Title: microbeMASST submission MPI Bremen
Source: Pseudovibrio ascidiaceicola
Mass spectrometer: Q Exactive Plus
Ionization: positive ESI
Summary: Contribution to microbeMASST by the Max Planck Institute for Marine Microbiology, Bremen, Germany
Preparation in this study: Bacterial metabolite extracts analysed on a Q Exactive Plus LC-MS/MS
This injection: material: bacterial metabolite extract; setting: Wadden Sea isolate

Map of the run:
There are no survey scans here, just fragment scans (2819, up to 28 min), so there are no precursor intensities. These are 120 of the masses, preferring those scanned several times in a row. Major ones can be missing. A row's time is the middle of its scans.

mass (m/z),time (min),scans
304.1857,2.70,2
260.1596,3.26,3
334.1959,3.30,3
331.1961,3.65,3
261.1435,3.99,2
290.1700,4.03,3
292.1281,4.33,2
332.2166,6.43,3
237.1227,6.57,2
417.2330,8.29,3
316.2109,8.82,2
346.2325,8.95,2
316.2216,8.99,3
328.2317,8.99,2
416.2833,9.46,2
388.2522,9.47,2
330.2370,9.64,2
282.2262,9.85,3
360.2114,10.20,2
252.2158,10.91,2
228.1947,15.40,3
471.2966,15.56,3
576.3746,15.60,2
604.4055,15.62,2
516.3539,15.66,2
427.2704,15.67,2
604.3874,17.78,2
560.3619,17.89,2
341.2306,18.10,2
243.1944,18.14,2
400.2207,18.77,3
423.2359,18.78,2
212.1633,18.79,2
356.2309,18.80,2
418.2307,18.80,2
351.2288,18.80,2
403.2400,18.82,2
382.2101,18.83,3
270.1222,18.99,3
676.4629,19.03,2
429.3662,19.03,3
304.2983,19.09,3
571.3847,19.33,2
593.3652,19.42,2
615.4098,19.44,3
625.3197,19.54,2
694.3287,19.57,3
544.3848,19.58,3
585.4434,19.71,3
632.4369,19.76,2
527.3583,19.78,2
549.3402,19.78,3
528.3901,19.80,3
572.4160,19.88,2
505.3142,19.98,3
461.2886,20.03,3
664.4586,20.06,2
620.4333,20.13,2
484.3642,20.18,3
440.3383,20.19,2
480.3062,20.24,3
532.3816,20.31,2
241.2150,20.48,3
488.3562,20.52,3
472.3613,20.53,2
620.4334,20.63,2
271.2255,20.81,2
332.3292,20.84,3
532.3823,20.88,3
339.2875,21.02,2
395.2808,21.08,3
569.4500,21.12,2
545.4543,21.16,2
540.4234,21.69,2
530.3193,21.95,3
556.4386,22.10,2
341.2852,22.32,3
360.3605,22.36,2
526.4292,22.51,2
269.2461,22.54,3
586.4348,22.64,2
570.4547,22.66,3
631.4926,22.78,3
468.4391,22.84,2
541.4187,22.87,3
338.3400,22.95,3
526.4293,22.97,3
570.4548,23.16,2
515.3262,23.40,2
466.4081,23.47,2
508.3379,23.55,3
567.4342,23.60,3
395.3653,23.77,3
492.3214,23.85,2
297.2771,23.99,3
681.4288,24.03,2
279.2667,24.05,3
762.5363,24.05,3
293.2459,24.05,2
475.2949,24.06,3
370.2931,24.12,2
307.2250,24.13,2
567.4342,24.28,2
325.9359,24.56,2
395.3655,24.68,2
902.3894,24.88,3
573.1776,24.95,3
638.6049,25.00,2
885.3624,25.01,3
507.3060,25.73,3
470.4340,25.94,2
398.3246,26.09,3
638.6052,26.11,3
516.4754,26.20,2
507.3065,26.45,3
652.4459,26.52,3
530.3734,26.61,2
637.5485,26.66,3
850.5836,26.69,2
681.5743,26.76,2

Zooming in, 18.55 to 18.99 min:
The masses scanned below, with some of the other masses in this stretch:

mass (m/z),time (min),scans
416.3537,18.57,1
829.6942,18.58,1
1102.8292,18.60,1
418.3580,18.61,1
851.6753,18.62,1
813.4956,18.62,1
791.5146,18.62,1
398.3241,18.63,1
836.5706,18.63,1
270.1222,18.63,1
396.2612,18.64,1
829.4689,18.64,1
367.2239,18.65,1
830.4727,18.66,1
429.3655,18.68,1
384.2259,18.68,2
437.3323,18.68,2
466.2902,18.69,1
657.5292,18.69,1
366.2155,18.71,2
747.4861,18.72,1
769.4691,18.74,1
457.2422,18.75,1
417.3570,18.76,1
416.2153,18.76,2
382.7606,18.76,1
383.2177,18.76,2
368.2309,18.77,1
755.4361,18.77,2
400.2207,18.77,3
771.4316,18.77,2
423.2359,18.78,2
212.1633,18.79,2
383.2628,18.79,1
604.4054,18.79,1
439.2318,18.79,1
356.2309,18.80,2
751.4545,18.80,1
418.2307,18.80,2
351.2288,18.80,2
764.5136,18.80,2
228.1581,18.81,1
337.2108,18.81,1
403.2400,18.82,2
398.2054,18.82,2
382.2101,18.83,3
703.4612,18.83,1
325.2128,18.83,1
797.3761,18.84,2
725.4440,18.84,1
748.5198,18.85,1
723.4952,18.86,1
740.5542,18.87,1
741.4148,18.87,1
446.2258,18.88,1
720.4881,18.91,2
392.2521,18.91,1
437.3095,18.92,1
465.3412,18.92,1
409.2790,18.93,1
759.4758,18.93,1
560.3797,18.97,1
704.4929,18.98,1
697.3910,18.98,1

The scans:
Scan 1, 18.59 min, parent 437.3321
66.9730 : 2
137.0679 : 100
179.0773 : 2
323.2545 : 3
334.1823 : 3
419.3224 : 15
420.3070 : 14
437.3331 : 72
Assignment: C23H46N2NaO4+; most likely C23H46N2O4 as [M+Na]+. No structure assigned.
Annotated peaks: 137.0679 C5H10N2NaO+; 419.3224 C23H44N2NaO3+ (loss of H2O); 420.3070 C23H43NNaO4+ (loss of NH3); 437.3331 precursor

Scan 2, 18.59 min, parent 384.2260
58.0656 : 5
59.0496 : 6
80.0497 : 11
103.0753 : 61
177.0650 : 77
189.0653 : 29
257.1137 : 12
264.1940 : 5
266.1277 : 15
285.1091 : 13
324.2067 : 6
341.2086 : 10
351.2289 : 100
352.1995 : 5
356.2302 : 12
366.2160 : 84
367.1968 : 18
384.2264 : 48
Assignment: Best ion formula, uncertain: C22H30N3O3+.
Annotated peaks: 58.0656 C3H8N+; 59.0496 C3H7O+; 80.0497 C5H6N+; 103.0753 C5H11O2+; 177.0650 C9H9N2O2+; 189.0653 C10H9N2O2+; 266.1277 C16H16N3O+; 285.1091 C15H15N3O3+•; 324.2067 C20H26N3O+ (loss of C2H4O2); 341.2086 C20H27N3O2+•; 366.2160 C22H28N3O2+ (loss of H2O); 384.2264 precursor

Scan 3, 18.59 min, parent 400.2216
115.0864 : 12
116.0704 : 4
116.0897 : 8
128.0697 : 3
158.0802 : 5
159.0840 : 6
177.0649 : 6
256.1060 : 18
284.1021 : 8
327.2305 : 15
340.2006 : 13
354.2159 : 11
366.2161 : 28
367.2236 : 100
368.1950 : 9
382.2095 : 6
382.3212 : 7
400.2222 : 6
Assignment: Best ion formula, uncertain: C22H30N3O4+.

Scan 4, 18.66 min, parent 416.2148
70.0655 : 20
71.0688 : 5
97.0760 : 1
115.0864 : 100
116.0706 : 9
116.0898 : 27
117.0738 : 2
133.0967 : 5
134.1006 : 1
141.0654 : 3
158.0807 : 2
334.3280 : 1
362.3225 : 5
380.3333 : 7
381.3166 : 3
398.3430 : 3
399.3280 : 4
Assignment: Best ion formula, uncertain: C22H30N3O5+.
Annotated peaks: 70.0655 C4H8N+; 115.0864 C5H11N2O+; 116.0706 C5H10NO2+; 133.0967 C5H13N2O2+

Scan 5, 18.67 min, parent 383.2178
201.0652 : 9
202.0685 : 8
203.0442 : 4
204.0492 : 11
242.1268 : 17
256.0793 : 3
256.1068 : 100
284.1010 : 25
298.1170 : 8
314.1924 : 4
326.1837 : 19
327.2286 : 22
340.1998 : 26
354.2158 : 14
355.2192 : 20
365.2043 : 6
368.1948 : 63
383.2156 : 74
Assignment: Candidate ion formulas, none certain: C17H36O7P+ 0.72. Top candidate: [M+H]+ of C17H35O7P.

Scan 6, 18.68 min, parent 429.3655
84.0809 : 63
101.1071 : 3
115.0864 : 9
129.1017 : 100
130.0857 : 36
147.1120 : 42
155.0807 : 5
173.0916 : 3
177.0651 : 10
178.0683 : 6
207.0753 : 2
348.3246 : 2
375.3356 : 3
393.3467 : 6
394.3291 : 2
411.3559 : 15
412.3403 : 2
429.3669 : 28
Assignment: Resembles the [M+H]+ spectrum of 3-hydroxytetradecanoyl lysine (CCCCCCCCCCCC(O)CC(=O)NC(CCCCN)C(=O)O, m/z 373.3061); the precursor differs by +C4H8. (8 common, 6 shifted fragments) Ion C24H49N2O4+, neutral C24H48N2O4. Probably C4H8 more (longer chain); the site is not known.
Annotated peaks: 84.0809 C5H10N+; 101.1071 C5H13N2+; 129.1017 C6H13N2O+; 130.0857 C6H12NO2+; 147.1120 C6H15N2O2+; 155.0807 C7H11N2O2+; 173.0916 C7H13N2O3+; 348.3246 C23H42NO+; 375.3356 C24H43N2O+ (loss of 3 H2O); 393.3467 C24H45N2O2+ (loss of 2 H2O); 411.3559 C24H47N2O3+ (loss of H2O); 412.3403 C24H46NO4+ (loss of NH3); 429.3669 precursor

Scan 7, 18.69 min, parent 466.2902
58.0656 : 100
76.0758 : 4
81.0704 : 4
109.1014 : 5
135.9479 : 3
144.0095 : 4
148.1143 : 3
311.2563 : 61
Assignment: C22H45NO7P+; most likely C22H44NO7P as [M+H]+. No structure assigned. Class: Glycerophospholipids.
Annotated peaks: 58.0656 C3H8N+; 76.0758 C3H10NO+; 109.1014 C8H13+; 311.2563 C19H35O3+
Chance of each structure for C22H44NO7P [M+H]+: 0.21 CCCCCCC=CCCCCCCCC(=O)OCC(O)COP(=O)(O)OCCNC (in silico); 0.79 other

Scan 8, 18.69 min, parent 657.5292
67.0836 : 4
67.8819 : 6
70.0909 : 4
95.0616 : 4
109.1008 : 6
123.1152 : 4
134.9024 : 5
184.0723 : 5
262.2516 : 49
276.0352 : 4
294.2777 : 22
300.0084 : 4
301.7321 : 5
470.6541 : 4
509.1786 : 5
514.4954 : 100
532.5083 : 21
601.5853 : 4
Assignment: Best ion formula, uncertain: C37H74N2O5P+.
Annotated peaks: 109.1008 C8H13+; 184.0723 C5H15NO4P+; 262.2516 C18H32N+; 294.2777 C19H36NO+; 514.4954 C35H64NO+; 532.5083 C35H66NO2+
Chance of each structure for C37H73N2O5P [M+H]+: 0.16 CCCCCCCCCC=CCCC=CC(O)C(COP(=O)(O)CCN)NC(=O)CCCCCCCCCCCCCCCC (in silico); 0.84 other

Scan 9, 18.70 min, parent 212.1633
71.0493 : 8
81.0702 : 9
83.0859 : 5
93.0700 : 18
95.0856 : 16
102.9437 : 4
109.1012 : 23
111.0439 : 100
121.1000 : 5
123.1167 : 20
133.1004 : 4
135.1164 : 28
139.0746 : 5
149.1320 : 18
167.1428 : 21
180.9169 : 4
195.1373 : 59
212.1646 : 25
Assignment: C12H22NO2+; most likely C12H18O2 as [M+NH4]+. No structure assigned.
Annotated peaks: 71.0493 C4H7O+; 81.0702 C6H9+; 83.0859 C6H11+; 93.0700 C7H9+; 95.0856 C7H11+; 109.1012 C8H13+; 111.0439 C6H7O2+; 121.1000 C9H13+ (loss of C3H9NO2); 123.1167 C9H15+ (loss of C3H7NO2); 133.1004 C10H13+; 135.1164 C10H15+ (loss of C2H7NO2); 139.0746 C8H11O2+ (loss of C4H11N); 149.1320 C11H17+ (loss of CH5NO2); 167.1428 C11H19O+ (loss of CH3NO); 195.1373 C12H19O2+ (loss of NH3); 212.1646 precursor

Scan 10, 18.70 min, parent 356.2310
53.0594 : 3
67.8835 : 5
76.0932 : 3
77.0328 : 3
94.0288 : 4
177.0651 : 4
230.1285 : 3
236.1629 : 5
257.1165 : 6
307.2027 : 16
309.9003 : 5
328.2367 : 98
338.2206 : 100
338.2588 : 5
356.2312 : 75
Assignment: Best ion formula, uncertain: C21H30N3O2+.
Annotated peaks: 307.2027 C20H25N3+•; 328.2367 C20H30N3O+ (loss of CO); 356.2312 precursor

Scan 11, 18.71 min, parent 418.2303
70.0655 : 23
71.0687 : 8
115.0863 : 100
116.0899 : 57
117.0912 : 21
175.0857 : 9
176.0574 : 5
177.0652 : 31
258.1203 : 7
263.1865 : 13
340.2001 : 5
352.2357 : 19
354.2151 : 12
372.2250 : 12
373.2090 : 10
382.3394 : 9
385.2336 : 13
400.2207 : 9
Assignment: Losses from the precursor: CH3NO to 373.2090, CH2O2 to 372.2250, CH2O2 + H2O to 354.2151. Low-mass fragments fit 115.0863 C5H11N2O+, 70.0655 C4H8N+. Possible markers: 70.0655 (proline immonium).

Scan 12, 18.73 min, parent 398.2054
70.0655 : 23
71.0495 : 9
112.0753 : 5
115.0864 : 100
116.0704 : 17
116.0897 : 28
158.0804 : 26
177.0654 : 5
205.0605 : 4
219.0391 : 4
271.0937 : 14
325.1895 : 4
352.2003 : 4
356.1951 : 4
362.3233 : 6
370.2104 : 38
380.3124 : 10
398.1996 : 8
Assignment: The ion is C22H28N3O4+.
Annotated peaks: 70.0655 C4H8N+; 71.0495 C4H7O+; 112.0753 C6H10NO+; 115.0864 C5H11N2O+; 116.0704 C5H10NO2+; 158.0804 C7H12NO3+; 177.0654 C9H9N2O2+; 271.0937 C14H13N3O3+•; 352.2003 C21H26N3O2+ (loss of CH2O2); 370.2104 C21H28N3O3+ (loss of CO)

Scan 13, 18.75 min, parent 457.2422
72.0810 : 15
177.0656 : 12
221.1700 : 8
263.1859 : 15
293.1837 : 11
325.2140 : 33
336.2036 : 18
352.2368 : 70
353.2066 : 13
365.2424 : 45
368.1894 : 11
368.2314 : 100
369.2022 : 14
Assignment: Best ion formula, uncertain: C24H33N4O5+. Another ion of the same compound would help confirm this.
Annotated peaks: 72.0810 C4H10N+; 177.0656 C9H9N2O2+; 263.1859 C14H23N4O+; 325.2140 C20H27N3O+•; 336.2036 C18H28N2O4+•; 352.2368 C22H30N3O+; 353.2066 C18H29N2O5+; 368.2314 C22H30N3O2+ (loss of C2H3NO3)

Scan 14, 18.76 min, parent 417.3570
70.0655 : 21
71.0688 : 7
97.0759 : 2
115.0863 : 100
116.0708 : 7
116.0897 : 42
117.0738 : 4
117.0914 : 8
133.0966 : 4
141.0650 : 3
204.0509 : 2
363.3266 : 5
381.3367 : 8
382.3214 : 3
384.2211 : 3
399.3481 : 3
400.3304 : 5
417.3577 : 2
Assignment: Low-mass fragments fit 116.0708 C5H10NO2+, 115.0863 C5H11N2O+, 70.0655 C4H8N+. Possible markers: 70.0655 (proline immonium).

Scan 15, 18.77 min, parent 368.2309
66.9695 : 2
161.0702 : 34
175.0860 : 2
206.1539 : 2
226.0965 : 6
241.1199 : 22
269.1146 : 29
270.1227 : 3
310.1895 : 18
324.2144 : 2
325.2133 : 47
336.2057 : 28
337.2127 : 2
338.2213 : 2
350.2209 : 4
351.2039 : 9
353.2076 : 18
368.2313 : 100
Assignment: The ion is C22H30N3O2+.
Annotated peaks: 161.0702 C9H9N2O+; 206.1539 C13H20NO+; 226.0965 C13H12N3O+; 241.1199 C14H15N3O+•; 269.1146 C15H15N3O2+•; 270.1227 C15H16N3O2+ (loss of C7H14); 310.1895 C19H24N3O+ (loss of C3H6O); 325.2133 C20H27N3O+•; 336.2057 C21H26N3O+ (loss of CH4O); 338.2213 C21H28N3O+ (loss of CH2O); 350.2209 C22H28N3O+ (loss of H2O); 353.2076 C21H27N3O2+•; 368.2313 precursor

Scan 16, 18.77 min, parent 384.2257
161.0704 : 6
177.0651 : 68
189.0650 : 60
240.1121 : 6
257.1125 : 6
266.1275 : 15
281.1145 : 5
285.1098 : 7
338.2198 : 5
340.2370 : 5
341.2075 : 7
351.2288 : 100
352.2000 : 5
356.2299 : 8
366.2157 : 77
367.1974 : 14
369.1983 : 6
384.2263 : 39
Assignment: Best ion formula, uncertain: C22H30N3O3+.
Annotated peaks: 161.0704 C9H9N2O+; 177.0651 C9H9N2O2+; 189.0650 C10H9N2O2+; 240.1121 C14H14N3O+; 266.1275 C16H16N3O+; 340.2370 C21H30N3O+ (loss of CO2); 352.2000 C21H26N3O2+ (loss of CH4O); 366.2157 C22H28N3O2+ (loss of H2O); 384.2263 precursor

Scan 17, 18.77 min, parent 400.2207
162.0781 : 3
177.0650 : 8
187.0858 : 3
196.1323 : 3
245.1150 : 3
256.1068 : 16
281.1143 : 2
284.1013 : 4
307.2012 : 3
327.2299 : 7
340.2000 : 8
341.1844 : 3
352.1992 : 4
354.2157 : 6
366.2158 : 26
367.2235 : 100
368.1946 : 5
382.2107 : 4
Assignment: Best ion formula, uncertain: C22H30N3O4+.

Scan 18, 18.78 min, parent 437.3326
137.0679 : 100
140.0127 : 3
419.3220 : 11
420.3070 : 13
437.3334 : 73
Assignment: C23H46N2NaO4+; most likely C23H46N2O4 as [M+Na]+. No structure assigned.
Annotated peaks: 137.0679 C5H10N2NaO+; 419.3220 C23H44N2NaO3+ (loss of H2O); 420.3070 C23H43NNaO4+ (loss of NH3); 437.3334 precursor

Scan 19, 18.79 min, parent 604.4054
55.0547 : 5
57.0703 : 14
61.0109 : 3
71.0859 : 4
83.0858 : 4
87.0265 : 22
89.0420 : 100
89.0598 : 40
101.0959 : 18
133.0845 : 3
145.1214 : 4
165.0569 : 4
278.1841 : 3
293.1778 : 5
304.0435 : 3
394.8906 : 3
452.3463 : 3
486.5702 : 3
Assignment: Low-mass fragments fit 101.0959 C6H13O+, 89.0598 C4H9O2+, 57.0703 C4H9+. Possible markers: 89.0598 (polyethylene glycol unit).

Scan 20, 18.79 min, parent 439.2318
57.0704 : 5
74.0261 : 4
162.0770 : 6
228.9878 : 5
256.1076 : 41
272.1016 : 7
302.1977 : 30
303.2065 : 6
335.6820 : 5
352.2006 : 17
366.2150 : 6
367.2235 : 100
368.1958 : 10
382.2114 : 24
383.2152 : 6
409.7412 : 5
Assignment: Best ion formula, uncertain: C24H31N4O4+.
Annotated peaks: 57.0704 C4H9+; 256.1076 C14H14N3O2+; 272.1016 C14H14N3O3+; 302.1977 C18H26N2O2+•; 303.2065 C18H27N2O2+; 352.2006 C21H26N3O2+ (loss of C3H5NO2); 367.2235 C22H29N3O2+•; 368.1958 C21H26N3O3+ (loss of C3H5NO); 382.2114 C22H28N3O3+ (loss of C2H3NO)

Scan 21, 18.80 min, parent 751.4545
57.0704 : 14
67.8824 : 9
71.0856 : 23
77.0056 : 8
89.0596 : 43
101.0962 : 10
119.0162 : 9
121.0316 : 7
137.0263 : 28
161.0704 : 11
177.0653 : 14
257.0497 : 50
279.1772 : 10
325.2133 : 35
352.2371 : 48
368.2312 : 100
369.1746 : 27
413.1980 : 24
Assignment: Low-mass fragments fit 101.0962 C6H13O+, 89.0596 C4H9O2+, 71.0856 C5H11+, 57.0704 C4H9+. Possible markers: 89.0596 (polyethylene glycol unit).

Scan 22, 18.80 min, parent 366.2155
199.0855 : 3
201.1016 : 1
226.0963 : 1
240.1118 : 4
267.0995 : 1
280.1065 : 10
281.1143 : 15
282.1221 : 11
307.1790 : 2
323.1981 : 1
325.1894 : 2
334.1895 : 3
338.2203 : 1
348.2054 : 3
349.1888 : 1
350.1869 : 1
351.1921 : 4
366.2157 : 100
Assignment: The ion is C22H28N3O2+.
Annotated peaks: 199.0855 C12H11N2O+; 201.1016 C12H13N2O+; 226.0963 C13H12N3O+; 240.1118 C14H14N3O+; 280.1065 C16H14N3O2+ (loss of C6H14); 281.1143 C16H15N3O2+•; 282.1221 C16H16N3O2+ (loss of C6H12); 307.1790 C20H23N2O+ (loss of C2H5NO); 325.1894 C20H25N2O2+ (loss of C2H3N); 334.1895 C21H24N3O+ (loss of CH4O); 348.2054 C22H26N3O+ (loss of H2O); 350.1869 C21H24N3O2+ (loss of CH4); 351.1921 C21H25N3O2+•; 366.2157 precursor

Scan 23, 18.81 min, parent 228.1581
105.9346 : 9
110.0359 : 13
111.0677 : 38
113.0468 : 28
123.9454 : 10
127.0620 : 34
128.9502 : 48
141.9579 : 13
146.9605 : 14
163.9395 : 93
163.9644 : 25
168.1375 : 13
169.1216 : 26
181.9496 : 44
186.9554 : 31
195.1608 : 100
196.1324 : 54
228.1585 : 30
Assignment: Best ion formula, uncertain: C12H22NO3+.

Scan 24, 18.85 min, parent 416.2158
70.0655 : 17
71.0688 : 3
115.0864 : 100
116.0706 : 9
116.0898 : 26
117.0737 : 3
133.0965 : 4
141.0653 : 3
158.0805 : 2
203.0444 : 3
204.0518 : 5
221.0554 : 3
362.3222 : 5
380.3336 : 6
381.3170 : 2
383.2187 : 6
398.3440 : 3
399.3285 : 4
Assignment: Best ion formula, uncertain: C22H30N3O5+.
Annotated peaks: 70.0655 C4H8N+; 115.0864 C5H11N2O+; 116.0706 C5H10NO2+; 133.0965 C5H13N2O2+

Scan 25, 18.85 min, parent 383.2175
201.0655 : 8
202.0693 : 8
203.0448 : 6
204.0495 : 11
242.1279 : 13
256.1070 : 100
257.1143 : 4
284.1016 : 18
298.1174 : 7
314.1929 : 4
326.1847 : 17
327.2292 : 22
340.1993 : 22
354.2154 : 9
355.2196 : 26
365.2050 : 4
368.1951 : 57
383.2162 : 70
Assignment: Candidate ion formulas, none certain: C17H36O7P+ 0.76; C22H32NaO4+ 0.09. Top candidate: [M+H]+ of C17H35O7P.

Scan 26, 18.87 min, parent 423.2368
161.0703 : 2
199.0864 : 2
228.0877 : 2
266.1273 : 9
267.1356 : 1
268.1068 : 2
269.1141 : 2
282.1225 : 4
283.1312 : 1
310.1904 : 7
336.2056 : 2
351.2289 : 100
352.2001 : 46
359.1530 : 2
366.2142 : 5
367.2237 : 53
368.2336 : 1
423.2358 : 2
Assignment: Best ion formula, uncertain: C24H31N4O3+. Another ion of the same compound would help confirm this.
Annotated peaks: 266.1273 C16H16N3O+; 282.1225 C16H16N3O2+; 310.1904 C19H24N3O+; 351.2289 C22H29N3O+•; 352.2001 C21H26N3O2+ (loss of C3H5NO); 367.2237 C22H29N3O2+•; 423.2358 precursor

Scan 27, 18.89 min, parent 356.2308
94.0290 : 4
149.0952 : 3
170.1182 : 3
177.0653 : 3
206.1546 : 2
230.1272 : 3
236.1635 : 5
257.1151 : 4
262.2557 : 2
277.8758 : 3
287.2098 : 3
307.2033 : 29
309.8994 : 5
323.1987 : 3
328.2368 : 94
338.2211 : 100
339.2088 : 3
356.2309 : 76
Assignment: Best ion formula, uncertain: C21H30N3O2+.
Annotated peaks: 236.1635 C14H22NO2+; 307.2033 C20H25N3+•; 328.2368 C20H30N3O+ (loss of CO); 338.2211 C21H28N3O+ (loss of H2O); 356.2309 precursor

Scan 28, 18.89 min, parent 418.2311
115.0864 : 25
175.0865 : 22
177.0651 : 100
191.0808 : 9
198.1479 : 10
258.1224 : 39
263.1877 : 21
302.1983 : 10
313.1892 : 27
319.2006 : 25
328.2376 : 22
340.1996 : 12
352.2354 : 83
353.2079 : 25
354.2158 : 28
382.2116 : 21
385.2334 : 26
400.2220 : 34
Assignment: Best ion formula, uncertain: C22H32N3O5+.
Annotated peaks: 115.0864 C5H11N2O+; 175.0865 C10H11N2O+; 177.0651 C9H9N2O2+; 191.0808 C10H11N2O2+; 198.1479 C11H20NO2+; 258.1224 C14H16N3O2+; 263.1877 C16H25NO2+•; 302.1983 C18H26N2O2+•; 313.1892 C19H25N2O2+; 319.2006 C18H27N2O3+ (loss of C4H5NO2); 328.2376 C20H30N3O+ (loss of C2H2O4); 340.1996 C17H28N2O5+•; 353.2079 C21H27N3O2+•; 354.2158 C21H28N3O2+ (loss of CH2O2 + H2O); 382.2116 C22H28N3O3+ (loss of 2 H2O); 400.2220 C22H30N3O4+ (loss of H2O)

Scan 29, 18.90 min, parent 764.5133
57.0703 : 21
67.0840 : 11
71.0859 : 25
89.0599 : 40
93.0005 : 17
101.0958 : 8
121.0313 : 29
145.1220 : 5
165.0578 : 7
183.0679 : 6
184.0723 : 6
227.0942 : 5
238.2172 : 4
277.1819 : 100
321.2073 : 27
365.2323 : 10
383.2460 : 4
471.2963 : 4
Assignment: Best ion formula, uncertain: C36H78NO13S+.
Annotated peaks: 57.0703 C4H9+; 71.0859 C5H11+; 89.0599 C4H9O2+; 93.0005 C2H5O2S+; 101.0958 C6H13O+; 121.0313 C4H9O2S+; 145.1220 C8H17O2+; 165.0578 C6H13O3S+; 183.0679 C6H15O4S+; 227.0942 C8H19O5S+; 321.2073 C22H27NO+•; 365.2323 C21H33O5+; 383.2460 C18H39O6S+; 471.2963 C22H47O8S+

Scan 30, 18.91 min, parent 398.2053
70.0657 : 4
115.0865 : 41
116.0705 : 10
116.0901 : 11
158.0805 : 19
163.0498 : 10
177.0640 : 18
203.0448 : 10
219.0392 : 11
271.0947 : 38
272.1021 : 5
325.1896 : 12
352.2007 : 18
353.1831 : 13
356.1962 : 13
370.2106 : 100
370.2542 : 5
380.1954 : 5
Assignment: The ion is C22H28N3O4+.
Annotated peaks: 70.0657 C4H8N+; 115.0865 C5H11N2O+; 116.0705 C5H10NO2+; 158.0805 C7H12NO3+; 163.0498 C8H7N2O2+; 203.0448 C10H7N2O3+; 219.0392 C10H7N2O4+; 271.0947 C14H13N3O3+•; 272.1021 C14H14N3O3+; 325.1896 C20H25N2O2+ (loss of C2H3NO2); 352.2007 C21H26N3O2+ (loss of CH2O2); 356.1962 C20H26N3O3+ (loss of C2H2O); 370.2106 C21H28N3O3+ (loss of CO); 380.1954 C22H26N3O3+ (loss of H2O)

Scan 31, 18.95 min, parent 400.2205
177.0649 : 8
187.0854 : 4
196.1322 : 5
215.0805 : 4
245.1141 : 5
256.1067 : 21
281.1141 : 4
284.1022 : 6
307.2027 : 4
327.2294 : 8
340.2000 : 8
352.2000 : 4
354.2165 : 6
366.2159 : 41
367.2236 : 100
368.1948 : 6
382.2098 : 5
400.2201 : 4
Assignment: Best ion formula, uncertain: C22H30N3O4+.

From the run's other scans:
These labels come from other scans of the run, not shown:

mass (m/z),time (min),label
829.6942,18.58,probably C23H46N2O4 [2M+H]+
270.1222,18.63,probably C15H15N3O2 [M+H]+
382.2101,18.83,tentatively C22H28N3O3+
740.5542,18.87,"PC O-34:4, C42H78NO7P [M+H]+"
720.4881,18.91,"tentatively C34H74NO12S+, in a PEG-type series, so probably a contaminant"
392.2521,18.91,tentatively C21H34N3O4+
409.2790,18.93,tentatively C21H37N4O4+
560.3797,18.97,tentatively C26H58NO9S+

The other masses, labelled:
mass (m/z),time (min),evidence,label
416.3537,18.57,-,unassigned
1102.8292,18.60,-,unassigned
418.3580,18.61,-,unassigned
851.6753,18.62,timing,probably [2M+Na]+ of the molecule that gives 437.3323 (C23H46N2O4)
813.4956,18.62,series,"likely an ethoxylated polymer, one of a series 44.026 Da apart in neutral mass"
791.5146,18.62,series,"likely an ethoxylated polymer, one of a series 44.026 Da apart in neutral mass"
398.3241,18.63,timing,probably [M+H-NH3]+ of the molecule that gives 829.6942 (C23H46N2O4)
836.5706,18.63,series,"likely an ethoxylated polymer, one of a series 44.026 Da apart in neutral mass"
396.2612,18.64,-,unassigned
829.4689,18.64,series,"likely an ethoxylated polymer, one of a series 44.026 Da apart in neutral mass"
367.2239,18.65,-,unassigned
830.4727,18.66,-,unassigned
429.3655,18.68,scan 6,probably C24H48N2O4 [M+H]+
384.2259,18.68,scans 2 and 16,tentatively C22H30N3O3+
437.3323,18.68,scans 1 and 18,probably C23H46N2O4 [M+Na]+
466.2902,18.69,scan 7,probably C22H44NO7P [M+H]+
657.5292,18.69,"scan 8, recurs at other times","tentatively C37H74N2O5P+ (perhaps background, or a peak's tail)"
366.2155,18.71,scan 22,C22H28N3O2+
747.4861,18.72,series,"likely an ethoxylated polymer, one of a series 44.026 Da apart in neutral mass"
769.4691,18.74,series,"likely an ethoxylated polymer, one of a series 44.026 Da apart in neutral mass"
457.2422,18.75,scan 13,tentatively C24H33N4O5+
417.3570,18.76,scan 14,unassigned
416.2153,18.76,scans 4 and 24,tentatively C22H30N3O5+
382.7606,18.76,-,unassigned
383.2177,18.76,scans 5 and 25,unassigned
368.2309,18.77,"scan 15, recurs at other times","C22H30N3O2+ (perhaps background, or a peak's tail)"
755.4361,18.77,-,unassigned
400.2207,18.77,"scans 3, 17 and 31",tentatively C22H30N3O4+
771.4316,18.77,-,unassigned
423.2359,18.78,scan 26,tentatively C24H31N4O3+
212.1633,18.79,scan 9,probably C12H18O2 [M+NH4]+
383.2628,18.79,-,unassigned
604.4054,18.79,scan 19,unassigned
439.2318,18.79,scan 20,tentatively C24H31N4O4+
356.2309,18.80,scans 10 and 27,tentatively C21H30N3O2+
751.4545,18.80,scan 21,unassigned
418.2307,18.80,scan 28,tentatively C22H32N3O5+
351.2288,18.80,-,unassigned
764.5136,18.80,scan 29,"tentatively C36H78NO13S+, in a PEG-type series, so probably a contaminant"
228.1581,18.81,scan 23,tentatively C12H22NO3+
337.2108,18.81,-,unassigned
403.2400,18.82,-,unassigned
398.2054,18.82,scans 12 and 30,C22H28N3O4+
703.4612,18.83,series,"likely an ethoxylated polymer, one of a series 44.026 Da apart in neutral mass"
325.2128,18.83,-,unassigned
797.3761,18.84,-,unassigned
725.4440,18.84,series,"likely an ethoxylated polymer, one of a series 44.026 Da apart in neutral mass"
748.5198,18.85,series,"likely an ethoxylated polymer, one of a series 44.026 Da apart in neutral mass"
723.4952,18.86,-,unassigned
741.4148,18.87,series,"likely an ethoxylated polymer, one of a series 44.026 Da apart in neutral mass"
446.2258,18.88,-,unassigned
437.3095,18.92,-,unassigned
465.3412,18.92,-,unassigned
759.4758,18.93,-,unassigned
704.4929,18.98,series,"likely an ethoxylated polymer, one of a series 44.026 Da apart in neutral mass"
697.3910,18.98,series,"likely an ethoxylated polymer, one of a series 44.026 Da apart in neutral mass"

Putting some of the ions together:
- At 18.58 min, 2 masses probably come from one molecule, C23H46N2O4: 829.6942 [2M+H]+ and 398.3241 [M+H-NH3]+.
- At 18.68 min, 2 masses probably come from one molecule, C23H46N2O4: 437.3323 [M+Na]+ and 851.6753 [2M+Na]+.